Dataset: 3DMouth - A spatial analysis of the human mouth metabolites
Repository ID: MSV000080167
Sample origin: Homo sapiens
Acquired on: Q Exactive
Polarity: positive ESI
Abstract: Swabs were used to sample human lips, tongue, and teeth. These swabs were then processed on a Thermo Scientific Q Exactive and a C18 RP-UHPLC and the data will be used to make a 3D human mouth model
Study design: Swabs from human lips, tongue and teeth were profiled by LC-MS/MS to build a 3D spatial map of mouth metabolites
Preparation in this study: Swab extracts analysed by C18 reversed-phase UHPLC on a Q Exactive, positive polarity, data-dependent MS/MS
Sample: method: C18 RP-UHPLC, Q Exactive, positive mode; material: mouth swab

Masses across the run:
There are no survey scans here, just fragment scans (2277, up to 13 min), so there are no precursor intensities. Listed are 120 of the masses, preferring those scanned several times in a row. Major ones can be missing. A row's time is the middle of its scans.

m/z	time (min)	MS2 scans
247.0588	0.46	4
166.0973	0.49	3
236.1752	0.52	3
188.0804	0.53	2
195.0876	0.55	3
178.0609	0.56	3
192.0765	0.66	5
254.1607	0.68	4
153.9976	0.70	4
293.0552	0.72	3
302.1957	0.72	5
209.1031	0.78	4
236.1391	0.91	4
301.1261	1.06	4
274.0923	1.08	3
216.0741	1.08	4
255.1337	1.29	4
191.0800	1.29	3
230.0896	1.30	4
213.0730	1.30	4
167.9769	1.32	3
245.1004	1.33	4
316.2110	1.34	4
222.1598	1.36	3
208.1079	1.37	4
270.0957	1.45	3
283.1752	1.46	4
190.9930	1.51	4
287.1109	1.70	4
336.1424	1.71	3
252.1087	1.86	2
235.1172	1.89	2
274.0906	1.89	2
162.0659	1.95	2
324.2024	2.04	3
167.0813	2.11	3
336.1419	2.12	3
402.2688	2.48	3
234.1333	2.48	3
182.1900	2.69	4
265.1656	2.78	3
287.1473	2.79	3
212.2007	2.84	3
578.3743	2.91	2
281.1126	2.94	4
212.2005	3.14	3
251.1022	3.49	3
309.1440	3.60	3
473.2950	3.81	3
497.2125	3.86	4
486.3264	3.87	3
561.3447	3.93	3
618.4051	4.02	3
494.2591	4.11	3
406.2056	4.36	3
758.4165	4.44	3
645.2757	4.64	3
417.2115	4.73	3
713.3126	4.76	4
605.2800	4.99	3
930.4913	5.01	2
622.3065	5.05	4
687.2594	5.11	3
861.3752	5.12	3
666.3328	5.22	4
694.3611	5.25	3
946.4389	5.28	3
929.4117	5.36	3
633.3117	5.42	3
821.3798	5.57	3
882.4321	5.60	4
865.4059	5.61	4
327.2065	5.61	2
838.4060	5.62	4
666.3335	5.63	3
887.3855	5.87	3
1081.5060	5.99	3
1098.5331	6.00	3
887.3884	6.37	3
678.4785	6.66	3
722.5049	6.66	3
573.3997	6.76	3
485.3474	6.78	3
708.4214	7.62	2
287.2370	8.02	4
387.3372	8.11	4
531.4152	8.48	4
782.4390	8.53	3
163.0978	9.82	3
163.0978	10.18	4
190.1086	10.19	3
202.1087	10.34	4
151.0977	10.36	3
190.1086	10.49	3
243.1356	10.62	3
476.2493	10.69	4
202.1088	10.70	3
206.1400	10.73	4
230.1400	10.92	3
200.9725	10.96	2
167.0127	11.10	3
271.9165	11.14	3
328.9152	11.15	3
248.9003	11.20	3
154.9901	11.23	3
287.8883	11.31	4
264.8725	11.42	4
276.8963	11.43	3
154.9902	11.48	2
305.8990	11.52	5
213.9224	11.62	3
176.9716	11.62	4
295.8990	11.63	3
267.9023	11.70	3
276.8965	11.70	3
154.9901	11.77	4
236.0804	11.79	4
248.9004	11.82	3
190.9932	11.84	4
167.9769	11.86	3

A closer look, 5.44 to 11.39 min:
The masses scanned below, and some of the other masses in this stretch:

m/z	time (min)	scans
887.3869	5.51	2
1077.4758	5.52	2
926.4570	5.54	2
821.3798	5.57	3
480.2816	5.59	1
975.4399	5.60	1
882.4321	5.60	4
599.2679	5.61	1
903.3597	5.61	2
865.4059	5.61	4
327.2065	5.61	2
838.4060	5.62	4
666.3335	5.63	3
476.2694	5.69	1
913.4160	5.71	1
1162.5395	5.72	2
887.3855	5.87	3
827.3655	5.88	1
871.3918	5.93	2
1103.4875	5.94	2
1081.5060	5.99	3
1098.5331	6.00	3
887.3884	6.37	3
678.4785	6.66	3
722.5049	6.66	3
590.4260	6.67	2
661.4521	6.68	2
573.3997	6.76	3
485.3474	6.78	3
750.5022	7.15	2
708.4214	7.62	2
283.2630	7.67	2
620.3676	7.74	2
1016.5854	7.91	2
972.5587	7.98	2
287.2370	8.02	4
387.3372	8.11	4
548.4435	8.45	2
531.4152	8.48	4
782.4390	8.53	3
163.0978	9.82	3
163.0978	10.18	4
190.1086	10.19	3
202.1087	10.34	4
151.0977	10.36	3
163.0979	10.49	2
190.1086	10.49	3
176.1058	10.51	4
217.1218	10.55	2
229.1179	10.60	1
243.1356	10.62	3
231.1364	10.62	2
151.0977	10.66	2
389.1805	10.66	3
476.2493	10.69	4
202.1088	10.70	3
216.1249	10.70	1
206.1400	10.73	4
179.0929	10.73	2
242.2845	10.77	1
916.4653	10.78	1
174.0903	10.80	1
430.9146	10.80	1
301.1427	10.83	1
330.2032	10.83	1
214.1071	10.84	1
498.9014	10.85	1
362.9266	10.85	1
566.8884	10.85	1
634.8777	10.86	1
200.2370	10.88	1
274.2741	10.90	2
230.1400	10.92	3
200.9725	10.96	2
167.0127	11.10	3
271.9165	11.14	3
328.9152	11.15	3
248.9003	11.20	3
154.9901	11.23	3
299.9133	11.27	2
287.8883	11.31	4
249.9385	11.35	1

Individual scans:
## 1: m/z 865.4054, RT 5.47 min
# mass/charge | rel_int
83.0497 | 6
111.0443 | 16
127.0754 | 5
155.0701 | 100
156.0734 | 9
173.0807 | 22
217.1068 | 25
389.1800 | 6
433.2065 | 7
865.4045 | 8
Tentative composition C40H65O20+.
Fragment ions:
  m/z 83.0497 C5H7O+
  m/z 111.0443 C6H7O2+
  m/z 127.0754 C7H11O2+
  m/z 173.0807 C8H13O4+
  m/z 217.1068 C10H17O5+
  m/z 389.1800 C18H29O9+
  m/z 865.4045 precursor

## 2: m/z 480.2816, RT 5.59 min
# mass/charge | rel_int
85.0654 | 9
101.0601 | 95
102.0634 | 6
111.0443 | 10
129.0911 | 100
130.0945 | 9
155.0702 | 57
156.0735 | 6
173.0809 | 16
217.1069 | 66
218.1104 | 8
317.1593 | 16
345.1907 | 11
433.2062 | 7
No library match. Ranked ion formulas (unconfirmed): C22H42NO10+ 0.23.

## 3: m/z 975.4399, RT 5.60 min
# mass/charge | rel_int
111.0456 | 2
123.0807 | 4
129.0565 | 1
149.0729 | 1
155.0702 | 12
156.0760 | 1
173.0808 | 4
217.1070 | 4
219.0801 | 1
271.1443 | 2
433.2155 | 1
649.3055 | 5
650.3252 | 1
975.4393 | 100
Tentative composition C44H72NaO22+. This ion alone may not settle the call.
Fragment ions:
  m/z 111.0456 C6H7O2+
  m/z 123.0807 C8H11O+
  m/z 129.0565 C6H9O3+
  m/z 173.0808 C8H13O4+
  m/z 975.4393 precursor

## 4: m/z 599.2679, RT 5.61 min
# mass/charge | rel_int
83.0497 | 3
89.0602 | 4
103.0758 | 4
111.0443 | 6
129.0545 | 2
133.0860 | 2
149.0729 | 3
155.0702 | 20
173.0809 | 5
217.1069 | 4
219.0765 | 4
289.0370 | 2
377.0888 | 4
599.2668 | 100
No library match. Formula: undetermined. Small ions: 89.0602 C4H9O2+. Commonly read as 89.0602 (polyethylene glycol unit), though other structures fit.

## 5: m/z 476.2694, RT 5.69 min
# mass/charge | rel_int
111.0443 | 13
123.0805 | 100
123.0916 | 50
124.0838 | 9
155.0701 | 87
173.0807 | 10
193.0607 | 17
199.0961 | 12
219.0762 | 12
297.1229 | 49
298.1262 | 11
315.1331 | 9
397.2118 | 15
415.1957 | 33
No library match. Formula: undetermined.

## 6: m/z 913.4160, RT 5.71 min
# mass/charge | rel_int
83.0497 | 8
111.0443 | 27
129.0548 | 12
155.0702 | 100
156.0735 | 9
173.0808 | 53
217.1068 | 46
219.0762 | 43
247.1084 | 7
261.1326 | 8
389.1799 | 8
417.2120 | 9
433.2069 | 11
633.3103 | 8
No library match. Formula: undetermined.

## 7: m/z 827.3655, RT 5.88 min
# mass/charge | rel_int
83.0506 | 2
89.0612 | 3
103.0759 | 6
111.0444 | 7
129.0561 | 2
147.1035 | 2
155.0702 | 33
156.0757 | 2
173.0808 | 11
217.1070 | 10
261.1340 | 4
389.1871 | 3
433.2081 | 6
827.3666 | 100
Tentative composition C38H60NaO18+. This ion alone may not settle the call.
Fragment ions:
  m/z 83.0506 C5H7O+
  m/z 89.0612 C4H9O2+
  m/z 103.0759 C5H11O2+
  m/z 111.0444 C6H7O2+
  m/z 129.0561 C6H9O3+
  m/z 147.1035 C7H15O3+
  m/z 173.0808 C8H13O4+
  m/z 827.3666 precursor

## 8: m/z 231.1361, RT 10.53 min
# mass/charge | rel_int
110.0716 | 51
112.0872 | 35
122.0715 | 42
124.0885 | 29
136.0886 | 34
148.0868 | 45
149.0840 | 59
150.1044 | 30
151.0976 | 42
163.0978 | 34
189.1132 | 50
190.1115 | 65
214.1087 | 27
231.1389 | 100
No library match. Formula: undetermined. Precursor loses NH3 to 214.1087.

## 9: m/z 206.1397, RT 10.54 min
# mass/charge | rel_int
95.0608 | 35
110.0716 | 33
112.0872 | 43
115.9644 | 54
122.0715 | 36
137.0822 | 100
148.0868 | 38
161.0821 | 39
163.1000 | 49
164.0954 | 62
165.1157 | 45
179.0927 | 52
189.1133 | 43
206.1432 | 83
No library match. Formula: undetermined. Precursor loses NH3 to 189.1133, C2H7N to 161.0821. Small ions: 95.0608 C5H7N2+.

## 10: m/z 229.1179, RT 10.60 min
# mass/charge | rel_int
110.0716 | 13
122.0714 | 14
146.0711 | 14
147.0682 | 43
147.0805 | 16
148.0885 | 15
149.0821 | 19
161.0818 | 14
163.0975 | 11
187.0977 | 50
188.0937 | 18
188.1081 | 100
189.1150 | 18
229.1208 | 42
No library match. Formula: undetermined.

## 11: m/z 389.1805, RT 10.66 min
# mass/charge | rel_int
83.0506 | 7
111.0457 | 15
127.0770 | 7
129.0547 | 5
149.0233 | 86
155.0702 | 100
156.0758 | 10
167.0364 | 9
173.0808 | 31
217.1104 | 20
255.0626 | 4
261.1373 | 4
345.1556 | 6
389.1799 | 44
[M+H]+ of C18H28O9; best candidate, uncertain: 1,4,7,14,17-pentaoxacyclotricosane-8,13,18,23-tetrone, O=C1CCCCC(=O)OCCOC(=O)CCCCC(=O)OCCOCCO1.
Fragment ions:
  m/z 83.0506 C5H7O+
  m/z 111.0457 C6H7O2+
  m/z 127.0770 C7H11O2+
  m/z 129.0547 C6H9O3+
  m/z 149.0233 C8H5O3+
  m/z 173.0808 C8H13O4+
  m/z 345.1556 C16H25O8+ (C2H4O lost)
  m/z 389.1799 precursor
Possible structures for C18H28O9 [M+H]+ (probability):
  65% 1,4,7,14,17-pentaoxacyclotricosane-8,13,18,23-tetrone, O=C1CCCCC(=O)OCCOC(=O)CCCCC(=O)OCCOCCO1
  35% other

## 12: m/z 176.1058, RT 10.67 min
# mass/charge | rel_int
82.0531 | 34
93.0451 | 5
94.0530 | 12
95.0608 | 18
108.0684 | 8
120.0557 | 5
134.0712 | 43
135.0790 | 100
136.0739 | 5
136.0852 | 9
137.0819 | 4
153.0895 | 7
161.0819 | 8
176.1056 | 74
Tentative composition C11H14NO+. A better scan would help confirm this.

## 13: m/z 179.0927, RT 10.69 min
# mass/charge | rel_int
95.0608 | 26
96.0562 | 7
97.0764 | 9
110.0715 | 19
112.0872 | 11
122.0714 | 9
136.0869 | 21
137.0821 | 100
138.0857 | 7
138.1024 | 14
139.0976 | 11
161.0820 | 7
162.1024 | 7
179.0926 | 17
C8H11N4O+; most likely C8H10N4O as [M+H]+. No structure assigned.
Fragment ions:
  m/z 95.0608 C5H7N2+ (C3H4N2O lost)
  m/z 96.0562 C4H6N3+ (C4H5NO lost)
  m/z 97.0764 C5H9N2+ (C3H2N2O lost)
  m/z 110.0715 C5H8N3+ (C3H3NO lost)
  m/z 112.0872 C5H10N3+ (C3HNO lost)
  m/z 122.0714 C6H8N3+ (C2H3NO lost)
  m/z 136.0869 C7H10N3+ (HNCO lost)
  m/z 137.0821 C6H9N4+ (C2H2O lost)
  m/z 161.0820 C8H9N4+ (H2O lost)
  m/z 179.0926 precursor

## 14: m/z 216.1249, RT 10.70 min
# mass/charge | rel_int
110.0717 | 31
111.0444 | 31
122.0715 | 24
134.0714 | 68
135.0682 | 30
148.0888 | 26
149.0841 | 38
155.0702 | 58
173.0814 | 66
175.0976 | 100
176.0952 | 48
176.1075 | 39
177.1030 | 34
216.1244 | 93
Tentative composition C11H14N5+. This ion alone may not settle the call.
Fragment ions:
  m/z 110.0717 C5H8N3+
  m/z 122.0715 C6H8N3+ (C5H6N2 lost)
  m/z 134.0714 C7H8N3+ (C4H6N2 lost)
  m/z 135.0682 C6H7N4+ (C5H7N lost)
  m/z 148.0888 C8H10N3+ (C3H4N2 lost)
  m/z 149.0841 C7H9N4+ (C4H5N lost)
  m/z 173.0814 C9H9N4+ (C2H5N lost)
  m/z 175.0976 C9H11N4+ (C2H3N lost)
  m/z 176.0952 C8H10N5+ (C3H4 lost)
  m/z 216.1244 precursor

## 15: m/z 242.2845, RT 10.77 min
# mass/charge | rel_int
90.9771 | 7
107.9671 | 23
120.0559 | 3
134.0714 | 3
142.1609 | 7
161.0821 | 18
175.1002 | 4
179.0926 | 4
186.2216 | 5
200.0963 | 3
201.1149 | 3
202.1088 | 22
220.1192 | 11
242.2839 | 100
Tentative composition C16H36N+.

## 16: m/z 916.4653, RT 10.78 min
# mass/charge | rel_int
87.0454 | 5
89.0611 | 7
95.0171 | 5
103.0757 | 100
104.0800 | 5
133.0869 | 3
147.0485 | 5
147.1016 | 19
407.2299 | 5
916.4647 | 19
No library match. Formula: undetermined. Small ions: 89.0611 C4H9O2+, 87.0454 C4H7O2+.

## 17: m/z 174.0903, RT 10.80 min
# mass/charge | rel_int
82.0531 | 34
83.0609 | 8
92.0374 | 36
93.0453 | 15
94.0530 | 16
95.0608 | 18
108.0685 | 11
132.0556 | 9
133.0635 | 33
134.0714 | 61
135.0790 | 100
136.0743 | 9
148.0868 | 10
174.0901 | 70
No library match. Formula: undetermined.

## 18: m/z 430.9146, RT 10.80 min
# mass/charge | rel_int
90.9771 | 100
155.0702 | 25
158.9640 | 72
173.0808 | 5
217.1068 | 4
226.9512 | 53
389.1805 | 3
Likely salt cluster ion.

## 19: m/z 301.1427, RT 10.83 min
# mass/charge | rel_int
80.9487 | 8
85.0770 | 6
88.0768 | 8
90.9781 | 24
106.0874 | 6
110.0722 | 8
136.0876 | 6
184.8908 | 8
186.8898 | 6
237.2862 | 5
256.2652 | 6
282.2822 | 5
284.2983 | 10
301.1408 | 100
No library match. Formula: undetermined. Small ions: 106.0874 C4H12NO2+, 88.0768 C4H10NO+, 85.0770 C4H9N2+.

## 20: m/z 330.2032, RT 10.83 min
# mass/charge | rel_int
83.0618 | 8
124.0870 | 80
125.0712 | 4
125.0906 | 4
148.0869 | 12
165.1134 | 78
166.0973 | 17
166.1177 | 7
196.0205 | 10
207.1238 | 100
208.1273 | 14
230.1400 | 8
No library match. Ranked ion formulas (unconfirmed): C15H28N3O5+ 0.42. Small ions: 83.0618 C4H7N2+.

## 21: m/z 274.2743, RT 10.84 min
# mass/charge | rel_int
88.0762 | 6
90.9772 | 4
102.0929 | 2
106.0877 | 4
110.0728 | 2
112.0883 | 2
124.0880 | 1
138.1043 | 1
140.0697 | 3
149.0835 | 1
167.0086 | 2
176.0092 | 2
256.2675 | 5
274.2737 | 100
Tentative composition C16H36NO2+.

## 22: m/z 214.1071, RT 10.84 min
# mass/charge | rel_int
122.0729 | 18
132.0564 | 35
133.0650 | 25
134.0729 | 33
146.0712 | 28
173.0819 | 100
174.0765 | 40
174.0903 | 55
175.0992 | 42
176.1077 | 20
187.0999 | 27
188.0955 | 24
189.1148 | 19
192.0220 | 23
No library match. Formula: undetermined.

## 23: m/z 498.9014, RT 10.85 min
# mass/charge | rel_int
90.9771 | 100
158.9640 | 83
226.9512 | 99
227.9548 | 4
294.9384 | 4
Likely salt cluster ion.

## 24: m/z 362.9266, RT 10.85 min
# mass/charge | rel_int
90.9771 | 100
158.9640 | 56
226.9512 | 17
Likely salt cluster ion.

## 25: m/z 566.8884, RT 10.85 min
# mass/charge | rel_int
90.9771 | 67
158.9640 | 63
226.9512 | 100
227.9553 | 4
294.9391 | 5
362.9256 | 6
Likely salt cluster ion.

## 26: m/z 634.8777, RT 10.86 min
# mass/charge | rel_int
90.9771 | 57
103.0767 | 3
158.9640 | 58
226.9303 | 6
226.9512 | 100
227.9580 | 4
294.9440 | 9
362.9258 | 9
Likely salt cluster ion.

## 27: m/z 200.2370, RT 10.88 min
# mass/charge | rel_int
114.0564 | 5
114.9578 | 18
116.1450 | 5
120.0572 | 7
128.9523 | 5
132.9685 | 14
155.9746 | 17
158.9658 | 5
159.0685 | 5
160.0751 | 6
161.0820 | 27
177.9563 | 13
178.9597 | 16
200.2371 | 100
Tentative composition C13H30N+. Some main peaks are unassigned, so the spectrum may be mixed.

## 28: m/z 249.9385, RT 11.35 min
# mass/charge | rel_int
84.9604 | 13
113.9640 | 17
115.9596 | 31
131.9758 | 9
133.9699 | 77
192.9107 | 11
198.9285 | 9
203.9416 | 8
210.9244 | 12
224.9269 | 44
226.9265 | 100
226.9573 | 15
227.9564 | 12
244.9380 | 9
Likely inorganic or metal-containing ion.

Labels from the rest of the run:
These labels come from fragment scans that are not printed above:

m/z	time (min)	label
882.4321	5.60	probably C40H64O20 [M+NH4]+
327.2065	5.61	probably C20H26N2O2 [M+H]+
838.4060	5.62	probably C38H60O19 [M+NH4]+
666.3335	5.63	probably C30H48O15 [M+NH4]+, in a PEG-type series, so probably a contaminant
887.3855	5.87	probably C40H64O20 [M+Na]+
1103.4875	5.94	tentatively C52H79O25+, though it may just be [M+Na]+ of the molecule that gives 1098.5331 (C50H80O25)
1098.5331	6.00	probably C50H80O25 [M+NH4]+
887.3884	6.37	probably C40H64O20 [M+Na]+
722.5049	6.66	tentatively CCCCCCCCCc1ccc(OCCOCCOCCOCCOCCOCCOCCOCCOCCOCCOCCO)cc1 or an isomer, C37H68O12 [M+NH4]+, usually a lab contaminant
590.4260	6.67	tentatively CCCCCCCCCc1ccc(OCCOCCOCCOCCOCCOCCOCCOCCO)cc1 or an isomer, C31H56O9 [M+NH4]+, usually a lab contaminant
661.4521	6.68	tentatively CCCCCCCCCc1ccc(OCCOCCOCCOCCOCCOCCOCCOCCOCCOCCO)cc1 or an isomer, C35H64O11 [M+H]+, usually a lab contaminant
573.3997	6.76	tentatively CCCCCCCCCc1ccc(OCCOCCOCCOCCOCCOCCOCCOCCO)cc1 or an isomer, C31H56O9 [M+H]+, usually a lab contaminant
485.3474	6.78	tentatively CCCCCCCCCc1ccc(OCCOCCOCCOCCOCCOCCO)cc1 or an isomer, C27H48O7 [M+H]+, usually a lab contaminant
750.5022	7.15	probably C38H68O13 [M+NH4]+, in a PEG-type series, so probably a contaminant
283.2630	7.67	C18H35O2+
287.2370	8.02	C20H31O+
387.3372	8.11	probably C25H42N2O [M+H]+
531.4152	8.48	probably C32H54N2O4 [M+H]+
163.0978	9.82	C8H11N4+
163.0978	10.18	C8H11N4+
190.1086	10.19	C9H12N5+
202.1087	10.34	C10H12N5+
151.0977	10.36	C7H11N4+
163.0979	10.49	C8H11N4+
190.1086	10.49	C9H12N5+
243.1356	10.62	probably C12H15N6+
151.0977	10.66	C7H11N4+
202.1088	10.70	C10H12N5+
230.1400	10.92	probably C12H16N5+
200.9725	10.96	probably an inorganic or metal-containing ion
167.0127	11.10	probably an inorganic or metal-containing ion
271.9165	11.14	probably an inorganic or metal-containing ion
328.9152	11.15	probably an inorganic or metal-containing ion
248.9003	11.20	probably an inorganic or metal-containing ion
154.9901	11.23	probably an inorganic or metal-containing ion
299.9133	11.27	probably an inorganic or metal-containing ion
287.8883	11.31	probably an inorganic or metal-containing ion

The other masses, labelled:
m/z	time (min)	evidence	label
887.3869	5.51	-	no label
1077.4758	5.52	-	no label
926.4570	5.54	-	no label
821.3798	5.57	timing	probably [M+H]+ of the molecule that gives 838.4060 (C38H60O19)
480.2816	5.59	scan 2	no label
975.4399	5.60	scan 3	tentatively C44H72NaO22+
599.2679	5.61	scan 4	no label
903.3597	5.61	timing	probably [M+K]+ of the molecule that gives 882.4321 (C40H64O20)
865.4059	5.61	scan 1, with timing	probably [M+H]+ of the molecule that gives 882.4321 (C40H64O20)
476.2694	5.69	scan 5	no label
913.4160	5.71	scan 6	no label
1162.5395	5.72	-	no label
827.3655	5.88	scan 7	tentatively C38H60NaO18+
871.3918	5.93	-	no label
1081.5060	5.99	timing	probably [M+H]+ of the molecule that gives 1098.5331 (C50H80O25)
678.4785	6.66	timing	probably [M+NH4]+ of the molecule that gives 661.4521 (C35H64O11), usually a lab contaminant
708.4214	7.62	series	likely an ethoxylated polymer, in a series with steps of C2H4O
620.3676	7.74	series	likely an ethoxylated polymer, in a series with steps of C2H4O
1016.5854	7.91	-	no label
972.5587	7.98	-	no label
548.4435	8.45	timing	probably [M+NH4]+ of the molecule that gives 531.4152 (C32H54N2O4)
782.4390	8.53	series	likely an ethoxylated polymer, in a series with steps of C2H4O
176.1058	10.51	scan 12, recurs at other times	tentatively C11H14NO+ (perhaps background, or a peak's tail)
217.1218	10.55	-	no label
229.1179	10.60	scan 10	no label
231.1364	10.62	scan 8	no label
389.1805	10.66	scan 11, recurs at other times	tentatively 1,4,7,14,17-pentaoxacyclotricosane-8,13,18,23-tetrone, C18H28O9 [M+H]+, usually a lab contaminant (perhaps background, or a peak's tail)
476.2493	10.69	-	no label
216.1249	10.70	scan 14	tentatively C11H14N5+
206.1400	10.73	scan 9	no label
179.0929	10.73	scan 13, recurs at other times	probably C8H10N4O [M+H]+ (perhaps background, or a peak's tail)
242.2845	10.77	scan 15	tentatively C16H36N+
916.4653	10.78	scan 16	no label
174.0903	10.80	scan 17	no label
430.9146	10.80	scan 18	probably a salt cluster ion
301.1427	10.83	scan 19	no label
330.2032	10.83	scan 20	no label
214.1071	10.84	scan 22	no label
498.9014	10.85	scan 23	probably a salt cluster ion
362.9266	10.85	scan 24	probably a salt cluster ion
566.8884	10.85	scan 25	probably a salt cluster ion
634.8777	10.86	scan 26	probably a salt cluster ion
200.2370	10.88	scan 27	tentatively C13H30N+ (the spectrum may be mixed)
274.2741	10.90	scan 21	tentatively C16H36NO2+
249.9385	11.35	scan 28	probably an inorganic or metal-containing ion

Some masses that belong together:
- At 5.60 min, 3 masses probably come from one molecule, C40H64O20: 882.4321 [M+NH4]+, 865.4059 [M+H]+ and 903.3597 [M+K]+.
- At 5.62 min, 2 masses probably come from one molecule, C38H60O19: 838.4060 [M+NH4]+ and 821.3798 [M+H]+.
- At 6.00 min, 2 masses probably come from one molecule, C50H80O25: 1098.5331 [M+NH4]+ and 1081.5060 [M+H]+.
- At 6.68 min, 2 masses probably come from one molecule, tentatively CCCCCCCCCc1ccc(OCCOCCOCCOCCOCCOCCOCCOCCOCCOCCO)cc1 or an isomer (C35H64O11), usually a lab contaminant: 661.4521 [M+H]+ and 678.4785 [M+NH4]+.
- At 8.48 min, 2 masses probably come from one molecule, C32H54N2O4: 531.4152 [M+H]+ and 548.4435 [M+NH4]+.